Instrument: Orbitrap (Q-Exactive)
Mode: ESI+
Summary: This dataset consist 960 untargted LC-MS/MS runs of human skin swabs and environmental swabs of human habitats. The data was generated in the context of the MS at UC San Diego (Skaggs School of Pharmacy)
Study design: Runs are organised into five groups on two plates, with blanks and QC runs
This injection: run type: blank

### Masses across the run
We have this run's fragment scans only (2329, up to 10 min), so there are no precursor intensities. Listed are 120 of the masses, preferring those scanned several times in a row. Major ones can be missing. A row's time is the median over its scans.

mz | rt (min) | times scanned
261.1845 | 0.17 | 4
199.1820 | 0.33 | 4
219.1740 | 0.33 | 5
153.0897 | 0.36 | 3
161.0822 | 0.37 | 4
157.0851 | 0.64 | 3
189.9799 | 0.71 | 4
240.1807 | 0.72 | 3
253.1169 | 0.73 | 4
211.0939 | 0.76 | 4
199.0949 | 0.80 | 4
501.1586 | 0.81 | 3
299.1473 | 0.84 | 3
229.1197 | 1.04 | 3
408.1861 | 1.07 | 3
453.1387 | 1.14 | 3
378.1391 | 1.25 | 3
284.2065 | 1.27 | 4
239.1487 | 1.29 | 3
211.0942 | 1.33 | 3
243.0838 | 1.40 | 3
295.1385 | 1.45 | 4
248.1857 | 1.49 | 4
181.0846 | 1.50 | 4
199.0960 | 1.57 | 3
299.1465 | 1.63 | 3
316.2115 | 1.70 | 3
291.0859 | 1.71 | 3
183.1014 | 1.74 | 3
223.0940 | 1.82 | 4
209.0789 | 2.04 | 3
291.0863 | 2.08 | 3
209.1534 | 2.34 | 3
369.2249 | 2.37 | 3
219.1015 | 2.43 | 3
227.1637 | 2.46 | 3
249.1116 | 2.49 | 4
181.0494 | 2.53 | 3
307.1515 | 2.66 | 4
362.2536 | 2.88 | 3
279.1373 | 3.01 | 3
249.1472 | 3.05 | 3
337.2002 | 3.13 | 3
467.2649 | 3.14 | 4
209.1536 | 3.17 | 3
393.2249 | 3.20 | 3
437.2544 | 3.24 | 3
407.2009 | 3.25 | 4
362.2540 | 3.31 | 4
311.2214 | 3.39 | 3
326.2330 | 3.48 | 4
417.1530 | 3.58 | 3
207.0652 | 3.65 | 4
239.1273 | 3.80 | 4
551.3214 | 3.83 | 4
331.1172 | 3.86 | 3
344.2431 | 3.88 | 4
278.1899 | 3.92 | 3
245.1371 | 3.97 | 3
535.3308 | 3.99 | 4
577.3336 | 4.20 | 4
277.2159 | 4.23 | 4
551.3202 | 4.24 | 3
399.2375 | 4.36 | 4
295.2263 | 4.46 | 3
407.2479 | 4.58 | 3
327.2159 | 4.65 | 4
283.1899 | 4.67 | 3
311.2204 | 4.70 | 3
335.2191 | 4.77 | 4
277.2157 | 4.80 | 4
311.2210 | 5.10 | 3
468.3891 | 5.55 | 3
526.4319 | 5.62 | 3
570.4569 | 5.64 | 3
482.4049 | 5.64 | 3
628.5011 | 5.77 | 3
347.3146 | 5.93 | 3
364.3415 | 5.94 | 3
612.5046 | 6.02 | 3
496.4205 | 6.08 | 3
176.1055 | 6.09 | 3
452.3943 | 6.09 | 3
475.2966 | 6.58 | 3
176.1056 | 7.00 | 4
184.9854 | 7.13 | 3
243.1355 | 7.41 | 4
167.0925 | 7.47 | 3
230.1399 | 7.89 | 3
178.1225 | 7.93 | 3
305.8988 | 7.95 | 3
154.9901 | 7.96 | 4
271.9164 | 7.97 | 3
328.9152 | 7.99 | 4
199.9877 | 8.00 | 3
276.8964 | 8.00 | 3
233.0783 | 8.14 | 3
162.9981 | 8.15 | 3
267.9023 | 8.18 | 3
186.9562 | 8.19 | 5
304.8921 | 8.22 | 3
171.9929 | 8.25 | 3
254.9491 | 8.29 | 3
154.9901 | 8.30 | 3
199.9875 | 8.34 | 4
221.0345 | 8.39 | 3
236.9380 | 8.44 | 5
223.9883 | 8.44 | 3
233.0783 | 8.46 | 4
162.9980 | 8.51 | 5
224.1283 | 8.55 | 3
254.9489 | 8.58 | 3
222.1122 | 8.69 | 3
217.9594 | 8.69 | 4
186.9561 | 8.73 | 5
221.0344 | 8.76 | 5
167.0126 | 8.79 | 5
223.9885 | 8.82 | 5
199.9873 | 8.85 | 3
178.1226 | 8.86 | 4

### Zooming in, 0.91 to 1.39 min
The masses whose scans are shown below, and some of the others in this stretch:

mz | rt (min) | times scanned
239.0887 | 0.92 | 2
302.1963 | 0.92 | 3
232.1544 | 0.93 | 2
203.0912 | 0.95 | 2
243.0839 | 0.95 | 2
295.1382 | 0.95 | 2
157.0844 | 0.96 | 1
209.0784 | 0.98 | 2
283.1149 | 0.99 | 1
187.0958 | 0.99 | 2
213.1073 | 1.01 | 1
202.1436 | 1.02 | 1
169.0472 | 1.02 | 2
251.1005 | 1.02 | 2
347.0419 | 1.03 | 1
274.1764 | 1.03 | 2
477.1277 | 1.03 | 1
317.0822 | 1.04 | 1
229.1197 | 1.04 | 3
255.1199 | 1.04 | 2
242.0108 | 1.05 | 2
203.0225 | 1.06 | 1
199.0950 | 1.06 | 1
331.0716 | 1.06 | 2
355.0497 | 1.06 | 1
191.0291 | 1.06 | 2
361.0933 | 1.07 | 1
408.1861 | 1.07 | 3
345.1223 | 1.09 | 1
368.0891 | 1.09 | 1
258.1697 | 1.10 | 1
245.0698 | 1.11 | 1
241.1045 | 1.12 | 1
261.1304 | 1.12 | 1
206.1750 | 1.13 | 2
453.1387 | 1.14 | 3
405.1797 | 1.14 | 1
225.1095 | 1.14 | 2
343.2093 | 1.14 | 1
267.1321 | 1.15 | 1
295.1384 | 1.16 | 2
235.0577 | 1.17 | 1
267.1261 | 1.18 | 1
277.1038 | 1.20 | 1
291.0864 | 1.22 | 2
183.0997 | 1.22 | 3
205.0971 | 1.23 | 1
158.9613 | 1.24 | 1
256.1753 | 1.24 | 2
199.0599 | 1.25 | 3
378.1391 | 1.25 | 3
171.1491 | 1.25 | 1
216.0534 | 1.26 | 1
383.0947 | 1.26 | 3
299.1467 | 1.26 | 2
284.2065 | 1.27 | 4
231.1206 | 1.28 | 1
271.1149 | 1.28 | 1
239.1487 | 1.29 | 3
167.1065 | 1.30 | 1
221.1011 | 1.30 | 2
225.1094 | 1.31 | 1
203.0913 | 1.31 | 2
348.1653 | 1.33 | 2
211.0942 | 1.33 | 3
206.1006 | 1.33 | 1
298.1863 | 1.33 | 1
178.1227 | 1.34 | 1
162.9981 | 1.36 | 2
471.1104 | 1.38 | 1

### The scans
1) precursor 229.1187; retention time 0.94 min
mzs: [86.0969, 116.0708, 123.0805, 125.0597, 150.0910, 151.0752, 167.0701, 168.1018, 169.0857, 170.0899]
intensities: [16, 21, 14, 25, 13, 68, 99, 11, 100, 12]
Ion C10H17N2O4+, likely [M+H]+ of C10H16N2O4; structure open. (p = 0.82)

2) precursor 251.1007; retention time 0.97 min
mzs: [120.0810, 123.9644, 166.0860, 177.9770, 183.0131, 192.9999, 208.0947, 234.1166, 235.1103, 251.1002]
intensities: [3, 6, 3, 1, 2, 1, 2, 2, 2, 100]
Best ion formula, uncertain: C10H16N2NaO4+. This scan alone may not settle the call.

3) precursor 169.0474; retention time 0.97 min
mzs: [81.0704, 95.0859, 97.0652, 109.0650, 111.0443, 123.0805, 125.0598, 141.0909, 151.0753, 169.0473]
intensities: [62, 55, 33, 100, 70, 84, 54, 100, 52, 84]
Best ion formula, uncertain: C6H10NaO4+. This scan alone may not settle the call. Much of the strong signal is not assigned to this ion.

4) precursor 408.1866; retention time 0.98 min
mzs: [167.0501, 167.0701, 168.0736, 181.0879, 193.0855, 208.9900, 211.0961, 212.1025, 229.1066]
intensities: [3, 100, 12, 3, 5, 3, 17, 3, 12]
[M+NH4]+ of C17H26O10; a weak lead is COc1cc(CC(O)CO)cc(OC)c1OC1OC(CO)C(O)C(O)C1O or something close to it. (p = 0.53)

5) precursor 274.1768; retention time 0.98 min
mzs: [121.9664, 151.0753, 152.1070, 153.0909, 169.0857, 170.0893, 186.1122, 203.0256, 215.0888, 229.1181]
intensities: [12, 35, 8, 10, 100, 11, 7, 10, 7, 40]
Ion C12H24N3O4+, likely [M+H]+ of C12H23N3O4; structure open. This scan alone may not settle the call. (p = 0.84)

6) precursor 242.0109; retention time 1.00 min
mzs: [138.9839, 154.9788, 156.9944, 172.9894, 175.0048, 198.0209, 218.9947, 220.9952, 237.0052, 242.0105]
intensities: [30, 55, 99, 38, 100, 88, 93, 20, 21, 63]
Reads as iron adduct ion (FeC8H12NO4+). (p = 0.91)

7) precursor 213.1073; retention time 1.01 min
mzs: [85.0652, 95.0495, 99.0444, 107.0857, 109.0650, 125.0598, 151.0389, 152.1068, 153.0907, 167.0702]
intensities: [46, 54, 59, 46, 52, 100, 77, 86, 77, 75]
Small ions: 109.0650 C7H9O+, 107.0857 C8H11+, 95.0495 C6H7O+, 85.0652 C5H9O+.

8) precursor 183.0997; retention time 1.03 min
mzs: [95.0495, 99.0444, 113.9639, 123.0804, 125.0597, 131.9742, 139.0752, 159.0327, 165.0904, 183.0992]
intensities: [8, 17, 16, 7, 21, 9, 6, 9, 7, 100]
Ion formula C6H11N6O+; adduct and structure open. May be an in-source fragment.

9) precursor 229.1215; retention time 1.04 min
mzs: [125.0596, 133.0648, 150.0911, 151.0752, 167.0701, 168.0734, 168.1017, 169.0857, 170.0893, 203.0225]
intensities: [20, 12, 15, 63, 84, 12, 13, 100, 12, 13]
Precursor loses C6H6 to 151.0752. Small ions: 125.0596 C7H9O2+.

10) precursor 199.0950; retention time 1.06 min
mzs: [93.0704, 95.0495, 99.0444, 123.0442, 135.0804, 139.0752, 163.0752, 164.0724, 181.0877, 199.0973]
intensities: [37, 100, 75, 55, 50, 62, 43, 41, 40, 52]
Ion C10H15O4+, likely [M+H]+ of C10H14O4; structure open. (p = 0.83)

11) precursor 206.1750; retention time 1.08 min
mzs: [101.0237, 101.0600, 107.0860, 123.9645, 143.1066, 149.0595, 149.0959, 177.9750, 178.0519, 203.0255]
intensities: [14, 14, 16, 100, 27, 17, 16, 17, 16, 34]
Ion C10H24NO3+, likely [M+NH4]+ of C10H20O3; structure open. Much of the strong signal is not assigned to this ion.

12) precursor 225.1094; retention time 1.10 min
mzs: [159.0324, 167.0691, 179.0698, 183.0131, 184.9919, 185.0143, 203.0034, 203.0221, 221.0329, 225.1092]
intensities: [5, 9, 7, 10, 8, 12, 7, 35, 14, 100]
Ion C10H18NaO4+, likely [M+Na]+ of C10H18O4; structure open.

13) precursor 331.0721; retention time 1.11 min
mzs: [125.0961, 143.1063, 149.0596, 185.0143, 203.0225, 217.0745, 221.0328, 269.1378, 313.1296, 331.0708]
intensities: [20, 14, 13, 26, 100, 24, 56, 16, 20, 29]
Precursor loses C6H10O4 to 185.0143.

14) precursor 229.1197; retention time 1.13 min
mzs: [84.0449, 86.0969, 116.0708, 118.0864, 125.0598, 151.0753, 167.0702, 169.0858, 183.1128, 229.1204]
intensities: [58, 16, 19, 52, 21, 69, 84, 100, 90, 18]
Small ions: 125.0598 C7H9O2+, 118.0864 C5H12NO2+, 116.0708 C5H10NO2+, 86.0969 C5H12N+, 84.0449 C4H6NO+. Commonly read as 86.0969 (leucine or isoleucine immonium), 84.0449 (glutamate or glutamine fragment), though other structures fit.

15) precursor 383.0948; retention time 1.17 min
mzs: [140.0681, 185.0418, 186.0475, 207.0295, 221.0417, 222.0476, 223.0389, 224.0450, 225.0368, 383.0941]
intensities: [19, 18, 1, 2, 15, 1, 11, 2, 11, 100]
Ion C15H20NaO10+, likely [M+Na]+ of C15H20O10; structure open. (p = 0.96).
Ranked candidates for C15H20O10 [M+Na]+: Glucosyringic acid, COc1cc(C(=O)O)cc(OC)c1OC1OC(CO)C(O)C(O)C1O, p=0.06; Benzoic acid + 1O, 2MeO, O-Hex, COc1cc(C(=O)OC2OC(CO)C(O)C(O)C2O)cc(OC)c1O, p=0.06; not listed, p=0.88

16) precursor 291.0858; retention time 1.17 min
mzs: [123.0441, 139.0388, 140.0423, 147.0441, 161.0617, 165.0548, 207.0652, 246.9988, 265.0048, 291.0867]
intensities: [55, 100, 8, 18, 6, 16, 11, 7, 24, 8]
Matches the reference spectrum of epicatechin. Formula C15H14O6, ion [M+H]+, structure Oc1cc(O)c2c(c1)OC(c1ccc(O)c(O)c1)C(O)C2. Ambiguous: 3`,4,4`,5,7-Pentahydroxyflavan (Oc1cc(O)c2c(c1)OC(c1ccc(O)c(O)c1)CC2O) fits too.

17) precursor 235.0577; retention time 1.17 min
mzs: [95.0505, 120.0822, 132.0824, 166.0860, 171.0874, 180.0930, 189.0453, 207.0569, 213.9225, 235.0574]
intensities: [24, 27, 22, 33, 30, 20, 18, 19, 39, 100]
Small ions: 171.0874 C6H11N4O2+.

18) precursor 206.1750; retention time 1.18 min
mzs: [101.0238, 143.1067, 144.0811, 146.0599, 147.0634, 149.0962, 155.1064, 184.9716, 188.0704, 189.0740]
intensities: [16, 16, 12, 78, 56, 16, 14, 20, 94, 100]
Best ion formula, uncertain: C10H24NO3+. Much of the strong signal is not assigned to this ion.

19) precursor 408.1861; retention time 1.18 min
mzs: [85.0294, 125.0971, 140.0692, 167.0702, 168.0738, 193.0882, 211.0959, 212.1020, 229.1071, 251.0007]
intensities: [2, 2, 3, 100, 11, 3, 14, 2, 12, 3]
[M+NH4]+ of C17H26O10; a weak lead is COc1cc(CC(O)CO)cc(OC)c1OC1OC(CO)C(O)C(O)C1O or something close to it. (p = 0.53)

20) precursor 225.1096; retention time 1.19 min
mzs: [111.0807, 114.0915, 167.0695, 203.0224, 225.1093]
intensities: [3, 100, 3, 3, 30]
Best ion formula, uncertain: C10H18NaO4+. This scan alone may not settle the call. Much of the strong signal is not assigned to this ion.

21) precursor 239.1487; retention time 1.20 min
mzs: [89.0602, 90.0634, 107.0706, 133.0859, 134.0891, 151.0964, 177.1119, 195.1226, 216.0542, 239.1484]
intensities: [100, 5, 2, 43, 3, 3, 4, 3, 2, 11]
Ion formula C10H23O6+; adduct and structure open. May be an in-source fragment. (p = 1.00)

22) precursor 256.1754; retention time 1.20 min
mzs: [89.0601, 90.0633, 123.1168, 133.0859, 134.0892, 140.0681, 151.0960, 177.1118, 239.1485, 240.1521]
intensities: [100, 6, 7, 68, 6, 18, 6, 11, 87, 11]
[M+NH4]+ of C10H22O6, probably pentaethylene glycol, OCCOCCOCCOCCOCCO. (p = 0.82).
Ranked candidates for C10H22O6 [M+NH4]+: pentaethylene glycol, OCCOCCOCCOCCOCCO, p=0.82; not listed, p=0.18

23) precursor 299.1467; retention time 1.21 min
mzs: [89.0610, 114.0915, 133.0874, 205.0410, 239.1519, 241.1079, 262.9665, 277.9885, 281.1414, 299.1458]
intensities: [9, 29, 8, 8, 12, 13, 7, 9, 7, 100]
Ion formula C13H24NaO6+; adduct and structure open. This scan alone may not settle the call.

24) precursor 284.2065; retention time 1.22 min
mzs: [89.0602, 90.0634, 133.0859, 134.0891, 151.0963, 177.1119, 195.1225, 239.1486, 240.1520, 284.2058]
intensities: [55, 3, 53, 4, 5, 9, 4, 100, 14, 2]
Tentatively 3,6,9,12,15-Pentaoxaheptadecan-1-ol, CCOCCOCCOCCOCCOCCO (C12H26O6, [M+NH4]+). (p = 0.55).
Ranked candidates for C12H26O6 [M+NH4]+: 3,6,9,12,15-Pentaoxaheptadecan-1-ol, CCOCCOCCOCCOCCOCCO, p=0.55; not listed, p=0.45

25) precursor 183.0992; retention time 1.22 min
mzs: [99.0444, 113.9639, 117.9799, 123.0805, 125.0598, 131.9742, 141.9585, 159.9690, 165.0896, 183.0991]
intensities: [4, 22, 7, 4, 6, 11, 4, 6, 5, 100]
Ion formula C6H11N6O+; adduct and structure open.

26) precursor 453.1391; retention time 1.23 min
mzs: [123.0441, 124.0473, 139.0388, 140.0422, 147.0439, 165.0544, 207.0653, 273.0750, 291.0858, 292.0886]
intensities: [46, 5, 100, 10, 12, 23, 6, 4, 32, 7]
[M+H]+ of C21H24O11; a weak lead is Catechin 7-O-glucopyranoside, OCC1OC(Oc2cc(O)c3c(c2)OC(c2ccc(O)c(O)c2)C(O)C3)C(O)C(O)C1O or something close to it. (p = 0.50)

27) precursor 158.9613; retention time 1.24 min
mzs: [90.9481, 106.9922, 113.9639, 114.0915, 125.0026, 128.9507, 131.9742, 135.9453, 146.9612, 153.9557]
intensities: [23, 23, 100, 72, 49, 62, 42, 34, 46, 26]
Likely salt cluster ion. (p = 0.80)

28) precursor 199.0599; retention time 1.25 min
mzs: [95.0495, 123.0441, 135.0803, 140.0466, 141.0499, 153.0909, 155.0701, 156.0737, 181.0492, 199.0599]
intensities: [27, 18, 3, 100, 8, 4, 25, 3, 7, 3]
C9H10O5, [M+H]+: Syringic acid or an isomer (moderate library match). COc1cc(C(=O)O)cc(OC)c1O

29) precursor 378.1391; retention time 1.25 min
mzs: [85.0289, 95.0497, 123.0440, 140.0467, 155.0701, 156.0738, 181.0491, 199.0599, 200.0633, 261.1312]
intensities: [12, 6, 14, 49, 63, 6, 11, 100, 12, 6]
Appears at about the same time as scan 15, and the two masses fit one molecule, C15H20O10, as [M+Na]+ there and [M+NH4]+ here. Glucosyringic acid, COc1cc(C(=O)O)cc(OC)c1OC1OC(CO)C(O)C(O)C1O or a close isomer (C15H20O10, [M+NH4]+). (p = 0.94).
Ranked candidates for C15H20O10 [M+NH4]+: Glucosyringic acid, COc1cc(C(=O)O)cc(OC)c1OC1OC(CO)C(O)C(O)C1O, p=0.40; Benzoic acid + 1O, 2MeO, O-Hex, COc1cc(C(=O)OC2OC(CO)C(O)C(O)C2O)cc(OC)c1O, p=0.12; not listed, p=0.48

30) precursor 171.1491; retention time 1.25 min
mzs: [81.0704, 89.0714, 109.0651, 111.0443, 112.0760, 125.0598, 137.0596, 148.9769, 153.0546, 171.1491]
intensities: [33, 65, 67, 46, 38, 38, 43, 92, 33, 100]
Best ion formula, uncertain: C9H19N2O+. This scan alone may not settle the call. Much of the strong signal is not assigned to this ion.

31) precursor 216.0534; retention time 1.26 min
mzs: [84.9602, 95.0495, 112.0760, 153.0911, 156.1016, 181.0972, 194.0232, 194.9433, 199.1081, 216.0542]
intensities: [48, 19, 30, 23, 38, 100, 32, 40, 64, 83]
Small ions: 112.0760 C6H10NO+, 95.0495 C6H7O+.

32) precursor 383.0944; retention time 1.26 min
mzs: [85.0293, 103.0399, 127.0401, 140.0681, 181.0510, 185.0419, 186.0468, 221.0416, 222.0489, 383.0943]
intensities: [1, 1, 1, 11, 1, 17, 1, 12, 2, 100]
Appears at about the same time as scan 29, and the two masses fit one molecule, C15H20O10, as [M+NH4]+ there and [M+Na]+ here. The ion is then C15H20NaO10+.
Ranked candidates for C15H20O10 [M+Na]+: Benzoic acid + 1O, 2MeO, O-Hex, COc1cc(C(=O)OC2OC(CO)C(O)C(O)C2O)cc(OC)c1O, p=0.11; Glucosyringic acid, COc1cc(C(=O)O)cc(OC)c1OC1OC(CO)C(O)C(O)C1O, p=0.10; COc1cc(C(=O)OC2OC(CO)C(O)C(O)C2O)cc(O)c1OC, p=0.06; not listed, p=0.73

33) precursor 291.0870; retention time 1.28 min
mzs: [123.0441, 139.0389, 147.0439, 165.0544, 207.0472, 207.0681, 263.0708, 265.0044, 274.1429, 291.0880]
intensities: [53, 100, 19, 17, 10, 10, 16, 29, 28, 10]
[M+H]+ of C15H14O6, probably epicatechin, Oc1cc(O)c2c(c1)OC(c1ccc(O)c(O)c1)C(O)C2. (p = 0.81). Likely class: Flavonoids.
Ranked candidates for C15H14O6 [M+H]+: epicatechin, Oc1cc(O)c2c(c1)OC(c1ccc(O)c(O)c1)C(O)C2, p=0.81; not listed, p=0.19

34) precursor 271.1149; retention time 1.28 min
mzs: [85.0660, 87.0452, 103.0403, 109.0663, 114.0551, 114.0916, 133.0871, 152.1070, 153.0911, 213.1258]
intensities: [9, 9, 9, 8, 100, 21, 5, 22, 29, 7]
Small ions: 152.1070 C9H14NO+, 114.0916 C6H12NO+, 114.0551 C5H8NO2+.

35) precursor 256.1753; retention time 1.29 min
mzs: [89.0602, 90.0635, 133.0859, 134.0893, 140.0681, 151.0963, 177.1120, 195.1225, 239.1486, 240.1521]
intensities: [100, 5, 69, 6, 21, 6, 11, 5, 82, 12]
[M+NH4]+ of C10H22O6, probably pentaethylene glycol, OCCOCCOCCOCCOCCO. (p = 0.90).
Ranked candidates for C10H22O6 [M+NH4]+: pentaethylene glycol, OCCOCCOCCOCCOCCO, p=0.90; not listed, p=0.10

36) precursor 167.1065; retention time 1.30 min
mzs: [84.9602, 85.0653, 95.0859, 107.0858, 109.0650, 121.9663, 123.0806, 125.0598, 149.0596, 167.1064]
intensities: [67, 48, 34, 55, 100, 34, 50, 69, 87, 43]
Precursor loses C3H6 to 125.0598, C2H4O2 to 107.0858. Small ions: 125.0598 C7H9O2+, 109.0650 C7H9O+, 107.0858 C8H11+, 95.0859 C7H11+, 85.0653 C5H9O+.

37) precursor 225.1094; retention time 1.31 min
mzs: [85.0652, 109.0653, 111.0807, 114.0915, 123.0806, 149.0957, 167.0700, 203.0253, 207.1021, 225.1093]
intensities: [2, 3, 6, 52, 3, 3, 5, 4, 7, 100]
Best ion formula, uncertain: C10H18NaO4+. This scan alone may not settle the call.

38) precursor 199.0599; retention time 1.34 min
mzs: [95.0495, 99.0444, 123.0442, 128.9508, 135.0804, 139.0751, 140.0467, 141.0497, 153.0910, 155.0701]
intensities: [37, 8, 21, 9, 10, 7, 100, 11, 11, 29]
Level 3: C9H10O5 | [M+H]+ | Syringic acid or isomer | COc1cc(C(=O)O)cc(OC)c1O

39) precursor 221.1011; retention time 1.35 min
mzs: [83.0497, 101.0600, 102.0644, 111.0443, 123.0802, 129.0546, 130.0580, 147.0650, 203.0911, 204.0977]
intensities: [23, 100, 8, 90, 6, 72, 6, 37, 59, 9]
Ion C9H17O6+, likely [M+H]+ of C9H16O6; structure open. (p = 0.98).
Ranked candidates for C9H16O6 [M+H]+: 6-(2,3-dihydroxypropoxy)-6-oxohexanoic acid, O=C(O)CCCCC(=O)OCC(O)CO, p=0.16; 6-(1,3-dihydroxypropan-2-yloxy)-6-oxohexanoic acid, O=C(O)CCCCC(=O)OC(CO)CO, p=0.04; not listed, p=0.80

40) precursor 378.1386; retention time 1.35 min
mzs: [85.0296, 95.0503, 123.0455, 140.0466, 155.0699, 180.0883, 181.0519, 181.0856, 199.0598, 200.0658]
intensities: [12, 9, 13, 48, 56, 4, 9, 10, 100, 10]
Comes out with scan 15, and together they fit one molecule, C15H20O10, as [M+Na]+ there and [M+NH4]+ here. Glucosyringic acid, COc1cc(C(=O)O)cc(OC)c1OC1OC(CO)C(O)C(O)C1O or a close isomer (C15H20O10, [M+NH4]+). (p = 0.94). Likely class: Tannins.
Ranked candidates for C15H20O10 [M+NH4]+: Glucosyringic acid, COc1cc(C(=O)O)cc(OC)c1OC1OC(CO)C(O)C(O)C1O, p=0.40; Benzoic acid + 1O, 2MeO, O-Hex, COc1cc(C(=O)OC2OC(CO)C(O)C(O)C2O)cc(OC)c1O, p=0.12; not listed, p=0.48

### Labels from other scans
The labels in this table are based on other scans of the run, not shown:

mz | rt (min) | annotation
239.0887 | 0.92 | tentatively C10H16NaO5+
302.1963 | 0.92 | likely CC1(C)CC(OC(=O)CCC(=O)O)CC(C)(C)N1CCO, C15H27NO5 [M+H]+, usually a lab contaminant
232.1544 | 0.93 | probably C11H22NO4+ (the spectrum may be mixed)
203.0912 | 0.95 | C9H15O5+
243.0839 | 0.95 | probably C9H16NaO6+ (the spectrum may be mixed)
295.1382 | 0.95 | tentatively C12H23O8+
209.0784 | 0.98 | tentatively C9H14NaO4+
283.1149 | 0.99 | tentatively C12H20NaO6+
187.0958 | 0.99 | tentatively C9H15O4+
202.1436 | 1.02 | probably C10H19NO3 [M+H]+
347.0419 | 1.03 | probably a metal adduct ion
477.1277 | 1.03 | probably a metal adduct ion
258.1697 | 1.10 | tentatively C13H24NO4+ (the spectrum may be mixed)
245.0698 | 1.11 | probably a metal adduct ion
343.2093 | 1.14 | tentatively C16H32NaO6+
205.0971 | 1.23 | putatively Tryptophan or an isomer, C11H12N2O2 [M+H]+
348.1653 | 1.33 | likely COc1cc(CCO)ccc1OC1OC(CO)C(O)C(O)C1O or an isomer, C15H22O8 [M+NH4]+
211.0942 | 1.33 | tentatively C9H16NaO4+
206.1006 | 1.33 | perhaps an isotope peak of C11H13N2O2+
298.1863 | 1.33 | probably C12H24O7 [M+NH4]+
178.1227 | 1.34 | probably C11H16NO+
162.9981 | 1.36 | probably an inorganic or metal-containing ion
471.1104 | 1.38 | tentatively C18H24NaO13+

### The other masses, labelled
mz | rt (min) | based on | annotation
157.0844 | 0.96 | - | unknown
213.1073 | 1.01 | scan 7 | unknown
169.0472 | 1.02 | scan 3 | tentatively C6H10NaO4+ (the spectrum may be mixed)
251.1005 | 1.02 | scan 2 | tentatively C10H16N2NaO4+
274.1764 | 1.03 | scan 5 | probably C12H23N3O4 [M+H]+
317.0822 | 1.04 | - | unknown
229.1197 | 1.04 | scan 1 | probably C10H16N2O4 [M+H]+
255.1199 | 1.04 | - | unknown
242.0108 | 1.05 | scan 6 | probably an iron adduct ion
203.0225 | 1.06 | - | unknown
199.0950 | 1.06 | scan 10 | probably C10H14O4 [M+H]+
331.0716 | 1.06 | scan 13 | unknown
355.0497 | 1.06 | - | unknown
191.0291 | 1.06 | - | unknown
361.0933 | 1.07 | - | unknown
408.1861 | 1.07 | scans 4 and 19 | tentatively COc1cc(CC(O)CO)cc(OC)c1OC1OC(CO)C(O)C(O)C1O or an isomer, C17H26O10 [M+NH4]+
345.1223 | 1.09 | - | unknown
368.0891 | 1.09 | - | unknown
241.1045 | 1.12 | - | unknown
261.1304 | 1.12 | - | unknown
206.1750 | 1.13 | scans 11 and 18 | probably C10H20O3 [M+NH4]+ (the spectrum may be mixed)
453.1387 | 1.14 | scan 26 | tentatively Catechin 7-O-glucopyranoside or an isomer, C21H24O11 [M+H]+
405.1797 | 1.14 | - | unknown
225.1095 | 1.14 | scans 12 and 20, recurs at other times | probably C10H18O4 [M+Na]+ (perhaps background, or a peak's tail)
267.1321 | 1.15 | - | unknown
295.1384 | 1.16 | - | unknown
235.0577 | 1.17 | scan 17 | unknown
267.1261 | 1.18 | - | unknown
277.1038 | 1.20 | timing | probably [M+K]+ of the molecule that gives 256.1753 (likely pentaethylene glycol), usually a lab contaminant
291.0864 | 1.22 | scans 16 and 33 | putatively epicatechin or an isomer, C15H14O6 [M+H]+
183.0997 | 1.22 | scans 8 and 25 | probably C6H11N6O+
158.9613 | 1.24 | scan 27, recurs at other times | probably a salt cluster ion (perhaps background, or a peak's tail)
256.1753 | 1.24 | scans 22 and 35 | likely pentaethylene glycol, C10H22O6 [M+NH4]+, usually a lab contaminant
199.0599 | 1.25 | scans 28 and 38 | tentatively Syringic acid or an isomer, C9H10O5 [M+H]+
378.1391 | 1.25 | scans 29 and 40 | Glucosyringic acid or an isomer, C15H20O10 [M+NH4]+
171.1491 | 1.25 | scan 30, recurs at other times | tentatively C9H19N2O+ (the spectrum may be mixed) (perhaps background, or a peak's tail)
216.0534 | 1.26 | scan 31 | unknown
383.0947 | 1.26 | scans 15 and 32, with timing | probably [M+Na]+ of the molecule that gives 378.1391 (Glucosyringic acid or an isomer)
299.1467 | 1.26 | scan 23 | probably C13H24NaO6+
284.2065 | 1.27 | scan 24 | tentatively 3,6,9,12,15-Pentaoxaheptadecan-1-ol, C12H26O6 [M+NH4]+, usually a lab contaminant
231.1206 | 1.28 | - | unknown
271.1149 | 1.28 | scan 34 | unknown
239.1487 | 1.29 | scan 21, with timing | probably [M+H]+ of the molecule that gives 256.1753 (likely pentaethylene glycol), usually a lab contaminant
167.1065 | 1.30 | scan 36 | unknown
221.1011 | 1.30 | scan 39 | probably C9H16O6 [M+H]+
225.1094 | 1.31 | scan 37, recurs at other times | tentatively C10H18NaO4+ (perhaps background, or a peak's tail)
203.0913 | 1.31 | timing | probably [M+H-H2O]+ of the molecule that gives 221.1011 (C9H16O6)

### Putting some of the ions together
- At 1.24 min, 3 masses probably come from one molecule, likely pentaethylene glycol (C10H22O6), usually a lab contaminant: 256.1753 [M+NH4]+, 239.1487 [M+H]+ and 277.1038 [M+K]+.
- At 1.25 min, 2 masses probably come from one molecule, Glucosyringic acid or an isomer (C15H20O10): 378.1391 [M+NH4]+ and 383.0947 [M+Na]+.
- At 1.30 min, 2 masses probably come from one molecule, C9H16O6: 221.1011 [M+H]+ and 203.0913 [M+H-H2O]+.